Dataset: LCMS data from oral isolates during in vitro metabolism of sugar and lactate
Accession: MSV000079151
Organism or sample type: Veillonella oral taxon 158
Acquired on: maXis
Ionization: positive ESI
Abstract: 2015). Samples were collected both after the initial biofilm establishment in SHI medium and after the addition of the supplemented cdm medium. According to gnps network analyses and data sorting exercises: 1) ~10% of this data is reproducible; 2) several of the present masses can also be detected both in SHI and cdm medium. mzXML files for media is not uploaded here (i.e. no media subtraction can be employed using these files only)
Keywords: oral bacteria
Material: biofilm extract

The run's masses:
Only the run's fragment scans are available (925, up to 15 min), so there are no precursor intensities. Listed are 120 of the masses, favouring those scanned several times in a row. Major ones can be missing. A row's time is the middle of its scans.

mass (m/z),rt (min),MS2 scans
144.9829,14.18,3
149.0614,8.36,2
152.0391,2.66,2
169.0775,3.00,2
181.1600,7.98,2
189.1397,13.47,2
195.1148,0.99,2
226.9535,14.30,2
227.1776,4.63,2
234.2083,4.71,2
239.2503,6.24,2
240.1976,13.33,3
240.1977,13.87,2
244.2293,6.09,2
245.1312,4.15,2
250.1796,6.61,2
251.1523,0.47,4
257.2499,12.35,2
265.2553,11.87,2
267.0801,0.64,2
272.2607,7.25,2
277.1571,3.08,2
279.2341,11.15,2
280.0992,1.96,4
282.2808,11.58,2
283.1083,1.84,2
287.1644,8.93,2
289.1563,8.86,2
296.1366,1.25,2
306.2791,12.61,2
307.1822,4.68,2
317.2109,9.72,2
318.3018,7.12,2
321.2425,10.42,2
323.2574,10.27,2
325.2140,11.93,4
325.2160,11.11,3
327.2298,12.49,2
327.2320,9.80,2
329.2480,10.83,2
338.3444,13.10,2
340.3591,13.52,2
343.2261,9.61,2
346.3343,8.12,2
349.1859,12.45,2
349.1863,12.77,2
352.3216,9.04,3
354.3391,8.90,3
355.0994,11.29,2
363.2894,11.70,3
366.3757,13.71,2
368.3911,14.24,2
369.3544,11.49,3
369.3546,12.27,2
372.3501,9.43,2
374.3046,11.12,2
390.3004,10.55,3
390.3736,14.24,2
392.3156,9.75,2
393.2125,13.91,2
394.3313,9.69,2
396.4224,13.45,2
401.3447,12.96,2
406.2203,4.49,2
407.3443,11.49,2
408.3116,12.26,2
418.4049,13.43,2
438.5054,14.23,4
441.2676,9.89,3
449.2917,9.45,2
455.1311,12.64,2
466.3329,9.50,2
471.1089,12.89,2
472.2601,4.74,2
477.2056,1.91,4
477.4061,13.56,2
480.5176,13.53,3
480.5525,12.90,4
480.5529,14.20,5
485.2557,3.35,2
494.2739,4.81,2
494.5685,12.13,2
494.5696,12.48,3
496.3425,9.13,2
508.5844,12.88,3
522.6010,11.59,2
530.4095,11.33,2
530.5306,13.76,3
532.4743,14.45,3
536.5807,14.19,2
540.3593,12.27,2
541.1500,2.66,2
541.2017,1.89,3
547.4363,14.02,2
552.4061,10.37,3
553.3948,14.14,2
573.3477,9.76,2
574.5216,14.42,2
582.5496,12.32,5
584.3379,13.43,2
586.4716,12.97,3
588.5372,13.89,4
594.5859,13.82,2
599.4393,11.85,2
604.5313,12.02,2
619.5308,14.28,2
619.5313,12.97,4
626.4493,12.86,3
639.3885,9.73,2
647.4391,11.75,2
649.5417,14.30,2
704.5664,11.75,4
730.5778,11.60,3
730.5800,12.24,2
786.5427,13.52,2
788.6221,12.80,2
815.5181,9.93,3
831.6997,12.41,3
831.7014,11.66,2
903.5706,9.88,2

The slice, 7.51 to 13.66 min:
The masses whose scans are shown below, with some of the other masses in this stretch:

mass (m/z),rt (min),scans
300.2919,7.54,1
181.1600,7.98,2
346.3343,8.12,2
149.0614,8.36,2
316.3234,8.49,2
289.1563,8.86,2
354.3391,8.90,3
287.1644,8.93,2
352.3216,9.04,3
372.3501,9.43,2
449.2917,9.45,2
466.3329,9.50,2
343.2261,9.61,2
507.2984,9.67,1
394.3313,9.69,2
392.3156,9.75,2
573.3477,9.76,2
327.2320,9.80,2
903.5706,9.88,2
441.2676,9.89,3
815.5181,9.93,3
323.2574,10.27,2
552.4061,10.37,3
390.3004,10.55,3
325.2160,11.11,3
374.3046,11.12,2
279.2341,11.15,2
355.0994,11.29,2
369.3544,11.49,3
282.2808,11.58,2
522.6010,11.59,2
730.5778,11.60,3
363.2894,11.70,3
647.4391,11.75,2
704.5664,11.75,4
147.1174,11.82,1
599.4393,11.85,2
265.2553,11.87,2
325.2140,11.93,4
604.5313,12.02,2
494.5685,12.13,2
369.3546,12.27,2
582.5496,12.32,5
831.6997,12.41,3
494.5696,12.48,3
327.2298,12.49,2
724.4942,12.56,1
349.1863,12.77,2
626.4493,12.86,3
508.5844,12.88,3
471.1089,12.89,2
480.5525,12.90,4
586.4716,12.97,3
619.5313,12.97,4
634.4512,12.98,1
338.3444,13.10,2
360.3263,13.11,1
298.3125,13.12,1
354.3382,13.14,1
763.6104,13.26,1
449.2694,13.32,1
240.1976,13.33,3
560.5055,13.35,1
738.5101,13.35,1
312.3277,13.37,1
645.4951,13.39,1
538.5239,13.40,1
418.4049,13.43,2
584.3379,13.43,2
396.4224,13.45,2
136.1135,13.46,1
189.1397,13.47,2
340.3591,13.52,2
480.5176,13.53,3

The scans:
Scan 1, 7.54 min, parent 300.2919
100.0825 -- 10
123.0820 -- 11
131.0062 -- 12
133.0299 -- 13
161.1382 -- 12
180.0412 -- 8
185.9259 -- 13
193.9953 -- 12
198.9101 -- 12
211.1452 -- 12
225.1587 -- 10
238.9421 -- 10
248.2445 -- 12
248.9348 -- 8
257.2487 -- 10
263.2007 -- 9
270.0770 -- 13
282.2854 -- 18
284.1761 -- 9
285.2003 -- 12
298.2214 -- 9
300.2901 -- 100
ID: Best ion formula, uncertain: C18H38NO2+.

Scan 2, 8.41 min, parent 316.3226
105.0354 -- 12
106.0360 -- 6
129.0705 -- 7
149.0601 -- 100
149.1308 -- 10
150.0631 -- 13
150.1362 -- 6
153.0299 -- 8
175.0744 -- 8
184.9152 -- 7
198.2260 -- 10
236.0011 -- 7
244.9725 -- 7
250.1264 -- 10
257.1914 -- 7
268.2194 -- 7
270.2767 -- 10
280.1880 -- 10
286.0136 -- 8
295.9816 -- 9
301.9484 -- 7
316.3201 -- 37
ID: Best ion formula, uncertain: C19H42NO2+.

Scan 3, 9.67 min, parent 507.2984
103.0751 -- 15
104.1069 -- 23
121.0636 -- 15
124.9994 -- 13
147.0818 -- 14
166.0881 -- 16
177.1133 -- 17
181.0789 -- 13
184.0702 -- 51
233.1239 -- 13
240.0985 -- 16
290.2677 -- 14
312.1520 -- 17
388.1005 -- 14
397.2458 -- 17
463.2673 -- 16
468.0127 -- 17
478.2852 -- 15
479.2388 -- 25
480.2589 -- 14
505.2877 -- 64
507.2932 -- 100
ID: Fragments with one fitting formula: 104.1069 C5H14NO+.

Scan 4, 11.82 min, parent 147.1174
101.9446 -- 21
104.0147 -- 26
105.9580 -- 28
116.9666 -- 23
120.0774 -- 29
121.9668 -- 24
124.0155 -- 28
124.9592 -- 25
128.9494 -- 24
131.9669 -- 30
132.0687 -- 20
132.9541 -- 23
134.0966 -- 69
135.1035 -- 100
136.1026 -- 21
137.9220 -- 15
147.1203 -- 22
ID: Best ion formula, uncertain: C11H15+. Another ion of the same compound would help confirm this. Much of the strong signal is not assigned to this ion.

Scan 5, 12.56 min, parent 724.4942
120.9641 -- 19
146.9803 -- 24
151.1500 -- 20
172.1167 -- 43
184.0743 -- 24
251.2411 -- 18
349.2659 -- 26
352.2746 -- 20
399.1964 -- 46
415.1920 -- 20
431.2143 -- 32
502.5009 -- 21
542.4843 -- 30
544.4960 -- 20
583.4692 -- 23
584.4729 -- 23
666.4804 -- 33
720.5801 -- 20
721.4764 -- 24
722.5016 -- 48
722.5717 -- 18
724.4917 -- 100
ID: Best ion formula, uncertain: C38H72NNaO8P+. Another ion of the same compound would help confirm this.
Fragment ions:
146.9803 C2H5NaO4P+
415.1920 C20H32O7P+
502.5009 C34H64NO+
724.4917 C38H72NNaO8P+ precursor

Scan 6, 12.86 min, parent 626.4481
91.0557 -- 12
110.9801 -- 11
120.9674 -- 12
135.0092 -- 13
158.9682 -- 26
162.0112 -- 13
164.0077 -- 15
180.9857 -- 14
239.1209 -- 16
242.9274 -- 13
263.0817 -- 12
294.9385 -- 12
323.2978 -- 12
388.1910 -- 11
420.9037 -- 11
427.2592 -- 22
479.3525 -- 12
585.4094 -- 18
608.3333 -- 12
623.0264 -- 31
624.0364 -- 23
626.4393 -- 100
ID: Best ion formula, uncertain: C31H65NO9P+. Another ion of the same compound would help confirm this.

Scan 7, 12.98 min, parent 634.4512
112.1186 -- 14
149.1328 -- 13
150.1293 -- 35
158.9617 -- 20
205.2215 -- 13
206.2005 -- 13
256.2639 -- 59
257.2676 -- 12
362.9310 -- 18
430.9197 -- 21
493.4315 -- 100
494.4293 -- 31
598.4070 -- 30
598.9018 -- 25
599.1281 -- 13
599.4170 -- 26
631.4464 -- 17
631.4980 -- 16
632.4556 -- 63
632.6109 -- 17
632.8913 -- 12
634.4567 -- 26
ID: Losses from the precursor: C2H8NO4P to 493.4315. Fragments with one fitting formula: 150.1293 C10H16N+, 149.1328 C11H17+.

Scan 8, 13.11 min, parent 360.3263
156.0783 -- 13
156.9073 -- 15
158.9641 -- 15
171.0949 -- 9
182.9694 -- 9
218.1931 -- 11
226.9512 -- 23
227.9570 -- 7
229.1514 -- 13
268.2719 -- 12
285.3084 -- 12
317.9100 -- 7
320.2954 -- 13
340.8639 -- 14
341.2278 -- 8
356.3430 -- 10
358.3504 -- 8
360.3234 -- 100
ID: Best ion formula, uncertain: C22H43NNaO+. Another ion of the same compound would help confirm this.

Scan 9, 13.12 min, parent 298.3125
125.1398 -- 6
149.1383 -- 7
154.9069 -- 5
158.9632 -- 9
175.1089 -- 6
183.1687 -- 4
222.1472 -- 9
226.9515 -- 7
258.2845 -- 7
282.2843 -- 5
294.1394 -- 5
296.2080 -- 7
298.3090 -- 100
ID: Best ion formula, uncertain: C19H40NO+. This scan alone may not settle the call.

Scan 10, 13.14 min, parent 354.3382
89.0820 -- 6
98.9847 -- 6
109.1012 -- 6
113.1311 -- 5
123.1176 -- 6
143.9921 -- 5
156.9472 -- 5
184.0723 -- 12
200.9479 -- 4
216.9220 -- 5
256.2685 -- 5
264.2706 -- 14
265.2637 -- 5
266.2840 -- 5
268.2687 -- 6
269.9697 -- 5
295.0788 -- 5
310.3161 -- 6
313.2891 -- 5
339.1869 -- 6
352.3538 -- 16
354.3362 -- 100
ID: Fragments with one fitting formula: 123.1176 C9H15+, 113.1311 C8H17+.

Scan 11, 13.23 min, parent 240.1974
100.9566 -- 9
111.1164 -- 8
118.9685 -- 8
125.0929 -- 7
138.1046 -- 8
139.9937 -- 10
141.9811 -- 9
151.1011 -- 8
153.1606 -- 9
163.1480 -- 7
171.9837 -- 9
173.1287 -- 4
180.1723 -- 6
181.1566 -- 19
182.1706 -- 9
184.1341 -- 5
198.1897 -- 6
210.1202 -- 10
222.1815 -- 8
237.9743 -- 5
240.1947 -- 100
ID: Best ion formula, uncertain: C14H26NO2+.

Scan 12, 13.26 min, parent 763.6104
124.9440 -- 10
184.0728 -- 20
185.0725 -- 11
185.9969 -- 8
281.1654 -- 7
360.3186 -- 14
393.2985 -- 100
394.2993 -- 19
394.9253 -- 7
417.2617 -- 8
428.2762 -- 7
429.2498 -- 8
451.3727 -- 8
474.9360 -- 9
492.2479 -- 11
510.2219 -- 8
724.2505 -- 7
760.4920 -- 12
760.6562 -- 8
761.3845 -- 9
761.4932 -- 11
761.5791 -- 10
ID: The ion is C44H84NaO8+. This scan alone may not settle the call.

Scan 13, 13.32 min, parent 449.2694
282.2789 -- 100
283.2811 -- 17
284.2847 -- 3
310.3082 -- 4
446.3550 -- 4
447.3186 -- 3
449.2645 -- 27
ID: Best ion formula, uncertain: C25H41N2OS2+. This scan alone may not settle the call.
Fragment ions:
282.2789 C18H36NO+
449.2645 C25H41N2OS2+ precursor
Candidates for C25H40N2OS2 [M+H]+, with the chance of each:
13% CCCCCCCCCCCCCCCC(=O)NCCSc1nc2ccccc2s1 (in silico)
87% not listed

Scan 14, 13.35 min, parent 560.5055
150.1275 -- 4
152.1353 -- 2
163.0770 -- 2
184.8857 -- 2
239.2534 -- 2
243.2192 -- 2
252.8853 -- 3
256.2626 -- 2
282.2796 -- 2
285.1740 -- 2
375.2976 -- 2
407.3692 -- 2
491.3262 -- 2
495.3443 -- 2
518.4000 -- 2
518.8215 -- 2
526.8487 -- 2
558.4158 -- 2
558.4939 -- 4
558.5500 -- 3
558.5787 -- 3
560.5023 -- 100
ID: The ion is C34H67NNaO3+. Another ion of the same compound would help confirm this.

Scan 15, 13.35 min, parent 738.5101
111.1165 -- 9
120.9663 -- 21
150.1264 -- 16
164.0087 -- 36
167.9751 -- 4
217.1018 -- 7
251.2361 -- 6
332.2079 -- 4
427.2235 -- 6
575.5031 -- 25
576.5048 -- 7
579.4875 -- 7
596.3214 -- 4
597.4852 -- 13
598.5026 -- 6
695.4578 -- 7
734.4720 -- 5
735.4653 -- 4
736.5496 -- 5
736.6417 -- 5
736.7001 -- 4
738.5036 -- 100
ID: Best ion formula, uncertain: C39H74NNaO8P+.
Fragment ions:
111.1165 C8H15+
695.4578 C37H69NaO8P+ (C2H5N lost)
738.5036 C39H74NNaO8P+ precursor

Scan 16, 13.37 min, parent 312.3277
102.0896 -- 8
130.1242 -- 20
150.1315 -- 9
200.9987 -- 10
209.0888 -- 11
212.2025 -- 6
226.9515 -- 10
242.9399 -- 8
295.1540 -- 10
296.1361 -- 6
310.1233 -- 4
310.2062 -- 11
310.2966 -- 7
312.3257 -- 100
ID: Best ion formula, uncertain: C20H42NO+. This scan alone may not settle the call.

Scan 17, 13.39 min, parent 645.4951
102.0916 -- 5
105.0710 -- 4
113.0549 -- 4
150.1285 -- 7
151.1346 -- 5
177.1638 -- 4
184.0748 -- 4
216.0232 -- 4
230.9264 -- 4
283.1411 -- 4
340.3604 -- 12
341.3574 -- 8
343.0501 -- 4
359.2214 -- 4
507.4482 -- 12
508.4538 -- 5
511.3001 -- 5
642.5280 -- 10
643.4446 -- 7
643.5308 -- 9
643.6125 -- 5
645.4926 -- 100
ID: Fragments with one fitting formula: 150.1285 C10H16N+.

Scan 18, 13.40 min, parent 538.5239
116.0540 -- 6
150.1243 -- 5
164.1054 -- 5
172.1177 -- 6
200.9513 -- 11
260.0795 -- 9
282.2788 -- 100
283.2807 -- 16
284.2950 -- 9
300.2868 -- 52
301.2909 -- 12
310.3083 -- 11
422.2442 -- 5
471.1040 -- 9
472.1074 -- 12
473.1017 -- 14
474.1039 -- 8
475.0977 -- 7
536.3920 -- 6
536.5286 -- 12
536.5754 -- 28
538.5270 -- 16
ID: Best ion formula, uncertain: C34H68NO3+.
Fragment ions:
164.1054 C10H14NO+
282.2788 C18H36NO+
284.2950 C18H38NO+
300.2868 C18H38NO2+
310.3083 C20H40NO+

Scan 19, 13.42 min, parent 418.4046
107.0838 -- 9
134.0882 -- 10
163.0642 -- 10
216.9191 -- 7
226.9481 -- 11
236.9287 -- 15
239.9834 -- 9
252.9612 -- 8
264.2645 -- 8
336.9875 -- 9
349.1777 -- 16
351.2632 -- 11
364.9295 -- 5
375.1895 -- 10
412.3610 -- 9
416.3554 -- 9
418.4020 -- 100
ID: Best ion formula, uncertain: C26H53NNaO+. Another ion of the same compound would help confirm this.

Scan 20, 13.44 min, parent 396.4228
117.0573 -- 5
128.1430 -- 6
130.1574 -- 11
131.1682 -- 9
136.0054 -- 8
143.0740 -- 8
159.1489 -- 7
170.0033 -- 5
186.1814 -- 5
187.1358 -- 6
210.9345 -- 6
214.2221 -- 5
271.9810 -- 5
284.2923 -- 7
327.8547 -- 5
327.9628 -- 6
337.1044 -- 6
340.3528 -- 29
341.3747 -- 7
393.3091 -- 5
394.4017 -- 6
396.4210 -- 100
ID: Best ion formula, uncertain: C26H54NO+. This scan alone may not settle the call.

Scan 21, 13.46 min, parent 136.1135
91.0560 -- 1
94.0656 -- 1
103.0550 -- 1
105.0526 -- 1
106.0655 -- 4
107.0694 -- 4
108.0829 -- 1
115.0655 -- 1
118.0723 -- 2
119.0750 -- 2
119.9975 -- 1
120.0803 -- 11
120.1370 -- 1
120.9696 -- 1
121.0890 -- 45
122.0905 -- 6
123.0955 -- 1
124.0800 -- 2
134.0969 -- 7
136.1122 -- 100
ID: The ion is C9H14N+. This scan alone may not settle the call.
Fragment ions:
106.0655 C7H8N+ (C2H6 lost)
120.0803 C8H10N+ (CH4 lost)
136.1122 C9H14N+ precursor

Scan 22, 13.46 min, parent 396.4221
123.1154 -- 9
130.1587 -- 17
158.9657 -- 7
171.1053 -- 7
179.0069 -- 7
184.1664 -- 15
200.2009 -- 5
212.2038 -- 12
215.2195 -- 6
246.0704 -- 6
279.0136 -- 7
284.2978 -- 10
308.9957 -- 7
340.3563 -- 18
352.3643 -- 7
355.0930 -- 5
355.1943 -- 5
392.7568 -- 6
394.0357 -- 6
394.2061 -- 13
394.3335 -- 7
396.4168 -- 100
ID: Best ion formula, uncertain: C26H54NO+.

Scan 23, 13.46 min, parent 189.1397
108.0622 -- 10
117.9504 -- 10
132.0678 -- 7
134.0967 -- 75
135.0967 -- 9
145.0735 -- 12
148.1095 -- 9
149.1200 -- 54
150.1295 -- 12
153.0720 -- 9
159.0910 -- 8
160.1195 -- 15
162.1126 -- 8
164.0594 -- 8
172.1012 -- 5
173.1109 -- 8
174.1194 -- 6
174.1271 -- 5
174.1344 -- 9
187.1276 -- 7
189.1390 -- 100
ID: Ion C12H17N2+, likely [M+H]+ of C12H16N2; structure open. This scan alone may not settle the call.
Fragment ions:
134.0967 C9H12N+ (C3H5N lost)
159.0910 C10H11N2+ (C2H6 lost)
189.1390 C12H17N2+ precursor
Candidates for C12H16N2 [M+H]+, with the chance of each:
27% 2-(N,2,4,6-tetramethylanilino)acetonitrile, Cc1cc(C)c(N(C)CC#N)c(C)c1
73% not listed

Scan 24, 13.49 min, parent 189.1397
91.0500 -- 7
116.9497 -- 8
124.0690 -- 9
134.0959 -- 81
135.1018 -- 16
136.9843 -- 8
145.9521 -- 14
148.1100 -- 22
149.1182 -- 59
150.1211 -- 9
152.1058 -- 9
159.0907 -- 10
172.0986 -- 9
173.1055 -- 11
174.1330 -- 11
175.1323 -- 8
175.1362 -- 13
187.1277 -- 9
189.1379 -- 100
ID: The ion is C12H17N2+. This scan alone may not settle the call.
Fragment ions:
134.0959 C9H12N+ (C3H5N lost)
148.1100 C10H14N+ (C2H3N lost)
159.0907 C10H11N2+ (C2H6 lost)
173.1055 C11H13N2+ (CH4 lost)
189.1379 C12H17N2+ precursor

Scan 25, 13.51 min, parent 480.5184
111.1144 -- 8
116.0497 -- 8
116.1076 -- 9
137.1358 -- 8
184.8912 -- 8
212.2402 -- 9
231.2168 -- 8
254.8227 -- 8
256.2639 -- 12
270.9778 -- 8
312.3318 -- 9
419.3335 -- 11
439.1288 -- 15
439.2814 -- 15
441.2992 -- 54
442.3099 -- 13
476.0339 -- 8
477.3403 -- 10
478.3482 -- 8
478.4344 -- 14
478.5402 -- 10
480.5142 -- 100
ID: Best ion formula, uncertain: C32H66NO+. This scan alone may not settle the call.

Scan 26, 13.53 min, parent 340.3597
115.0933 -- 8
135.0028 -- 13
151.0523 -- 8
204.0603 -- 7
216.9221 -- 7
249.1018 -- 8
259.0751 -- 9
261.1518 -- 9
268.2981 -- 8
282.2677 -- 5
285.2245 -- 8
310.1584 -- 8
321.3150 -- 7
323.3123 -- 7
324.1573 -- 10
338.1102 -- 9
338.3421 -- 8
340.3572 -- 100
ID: The ion is C22H46NO+. This scan alone may not settle the call.

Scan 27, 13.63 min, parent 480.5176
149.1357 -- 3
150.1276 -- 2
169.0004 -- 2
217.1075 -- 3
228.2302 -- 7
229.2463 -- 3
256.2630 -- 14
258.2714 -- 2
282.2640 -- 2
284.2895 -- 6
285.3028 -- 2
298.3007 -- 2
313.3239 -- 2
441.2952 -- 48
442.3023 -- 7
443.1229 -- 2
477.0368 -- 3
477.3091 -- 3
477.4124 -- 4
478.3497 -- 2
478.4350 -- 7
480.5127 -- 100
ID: Best ion formula, uncertain: C32H66NO+. This scan alone may not settle the call.

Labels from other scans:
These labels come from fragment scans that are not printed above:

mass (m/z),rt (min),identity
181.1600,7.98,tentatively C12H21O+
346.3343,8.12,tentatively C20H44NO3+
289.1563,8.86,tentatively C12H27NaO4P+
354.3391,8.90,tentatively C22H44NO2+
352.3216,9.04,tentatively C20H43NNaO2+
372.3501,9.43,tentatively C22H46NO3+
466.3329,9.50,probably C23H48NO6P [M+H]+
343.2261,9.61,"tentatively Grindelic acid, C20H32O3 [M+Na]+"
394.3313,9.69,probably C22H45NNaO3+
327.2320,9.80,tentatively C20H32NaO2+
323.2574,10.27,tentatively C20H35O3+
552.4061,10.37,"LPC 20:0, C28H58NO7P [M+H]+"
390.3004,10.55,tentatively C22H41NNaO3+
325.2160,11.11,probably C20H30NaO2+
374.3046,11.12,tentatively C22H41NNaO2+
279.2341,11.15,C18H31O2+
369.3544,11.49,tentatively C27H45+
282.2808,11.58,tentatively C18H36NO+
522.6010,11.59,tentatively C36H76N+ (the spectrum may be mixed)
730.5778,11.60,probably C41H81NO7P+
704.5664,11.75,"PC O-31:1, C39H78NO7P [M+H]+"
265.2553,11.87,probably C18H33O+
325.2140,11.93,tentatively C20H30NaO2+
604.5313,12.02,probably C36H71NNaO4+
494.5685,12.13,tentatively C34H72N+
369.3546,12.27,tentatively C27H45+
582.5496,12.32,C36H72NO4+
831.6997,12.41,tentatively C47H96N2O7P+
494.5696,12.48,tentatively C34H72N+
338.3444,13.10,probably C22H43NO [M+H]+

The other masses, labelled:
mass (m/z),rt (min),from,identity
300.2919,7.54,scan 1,tentatively C18H38NO2+
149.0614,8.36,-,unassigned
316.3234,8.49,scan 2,tentatively C19H42NO2+
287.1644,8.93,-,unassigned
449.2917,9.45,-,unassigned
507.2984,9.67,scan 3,unassigned
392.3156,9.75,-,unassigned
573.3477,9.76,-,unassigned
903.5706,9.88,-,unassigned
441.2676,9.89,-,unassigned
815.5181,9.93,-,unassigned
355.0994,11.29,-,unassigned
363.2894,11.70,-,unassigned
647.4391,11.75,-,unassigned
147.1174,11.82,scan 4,tentatively C11H15+ (the spectrum may be mixed)
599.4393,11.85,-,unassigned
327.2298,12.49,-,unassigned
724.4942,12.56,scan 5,tentatively C38H72NNaO8P+
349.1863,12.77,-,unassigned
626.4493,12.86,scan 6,tentatively C31H65NO9P+
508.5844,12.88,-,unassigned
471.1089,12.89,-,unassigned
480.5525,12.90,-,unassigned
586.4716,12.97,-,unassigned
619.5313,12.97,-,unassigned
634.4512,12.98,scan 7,unassigned
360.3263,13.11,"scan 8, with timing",probably [M+Na]+ of the molecule that gives 338.3444 (C22H43NO)
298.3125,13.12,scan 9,tentatively C19H40NO+
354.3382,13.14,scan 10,unassigned
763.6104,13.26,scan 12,probably C44H84NaO8+
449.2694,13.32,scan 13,tentatively C25H41N2OS2+
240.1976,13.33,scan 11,tentatively C14H26NO2+
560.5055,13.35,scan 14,probably C34H67NNaO3+
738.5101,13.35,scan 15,tentatively C39H74NNaO8P+
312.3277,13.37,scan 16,tentatively C20H42NO+
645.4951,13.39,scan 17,unassigned
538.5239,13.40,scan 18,tentatively C34H68NO3+
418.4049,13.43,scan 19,tentatively C26H53NNaO+
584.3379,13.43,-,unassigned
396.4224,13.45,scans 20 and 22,tentatively C26H54NO+
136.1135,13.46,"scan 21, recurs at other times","probably C9H14N+ (perhaps background, or a peak's tail)"
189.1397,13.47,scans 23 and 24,probably C12H16N2 [M+H]+
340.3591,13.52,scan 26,probably C22H46NO+
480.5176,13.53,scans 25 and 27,tentatively C32H66NO+

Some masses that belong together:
- At 13.10 min, 2 masses probably come from one molecule, C22H43NO: 338.3444 [M+H]+ and 360.3263 [M+Na]+.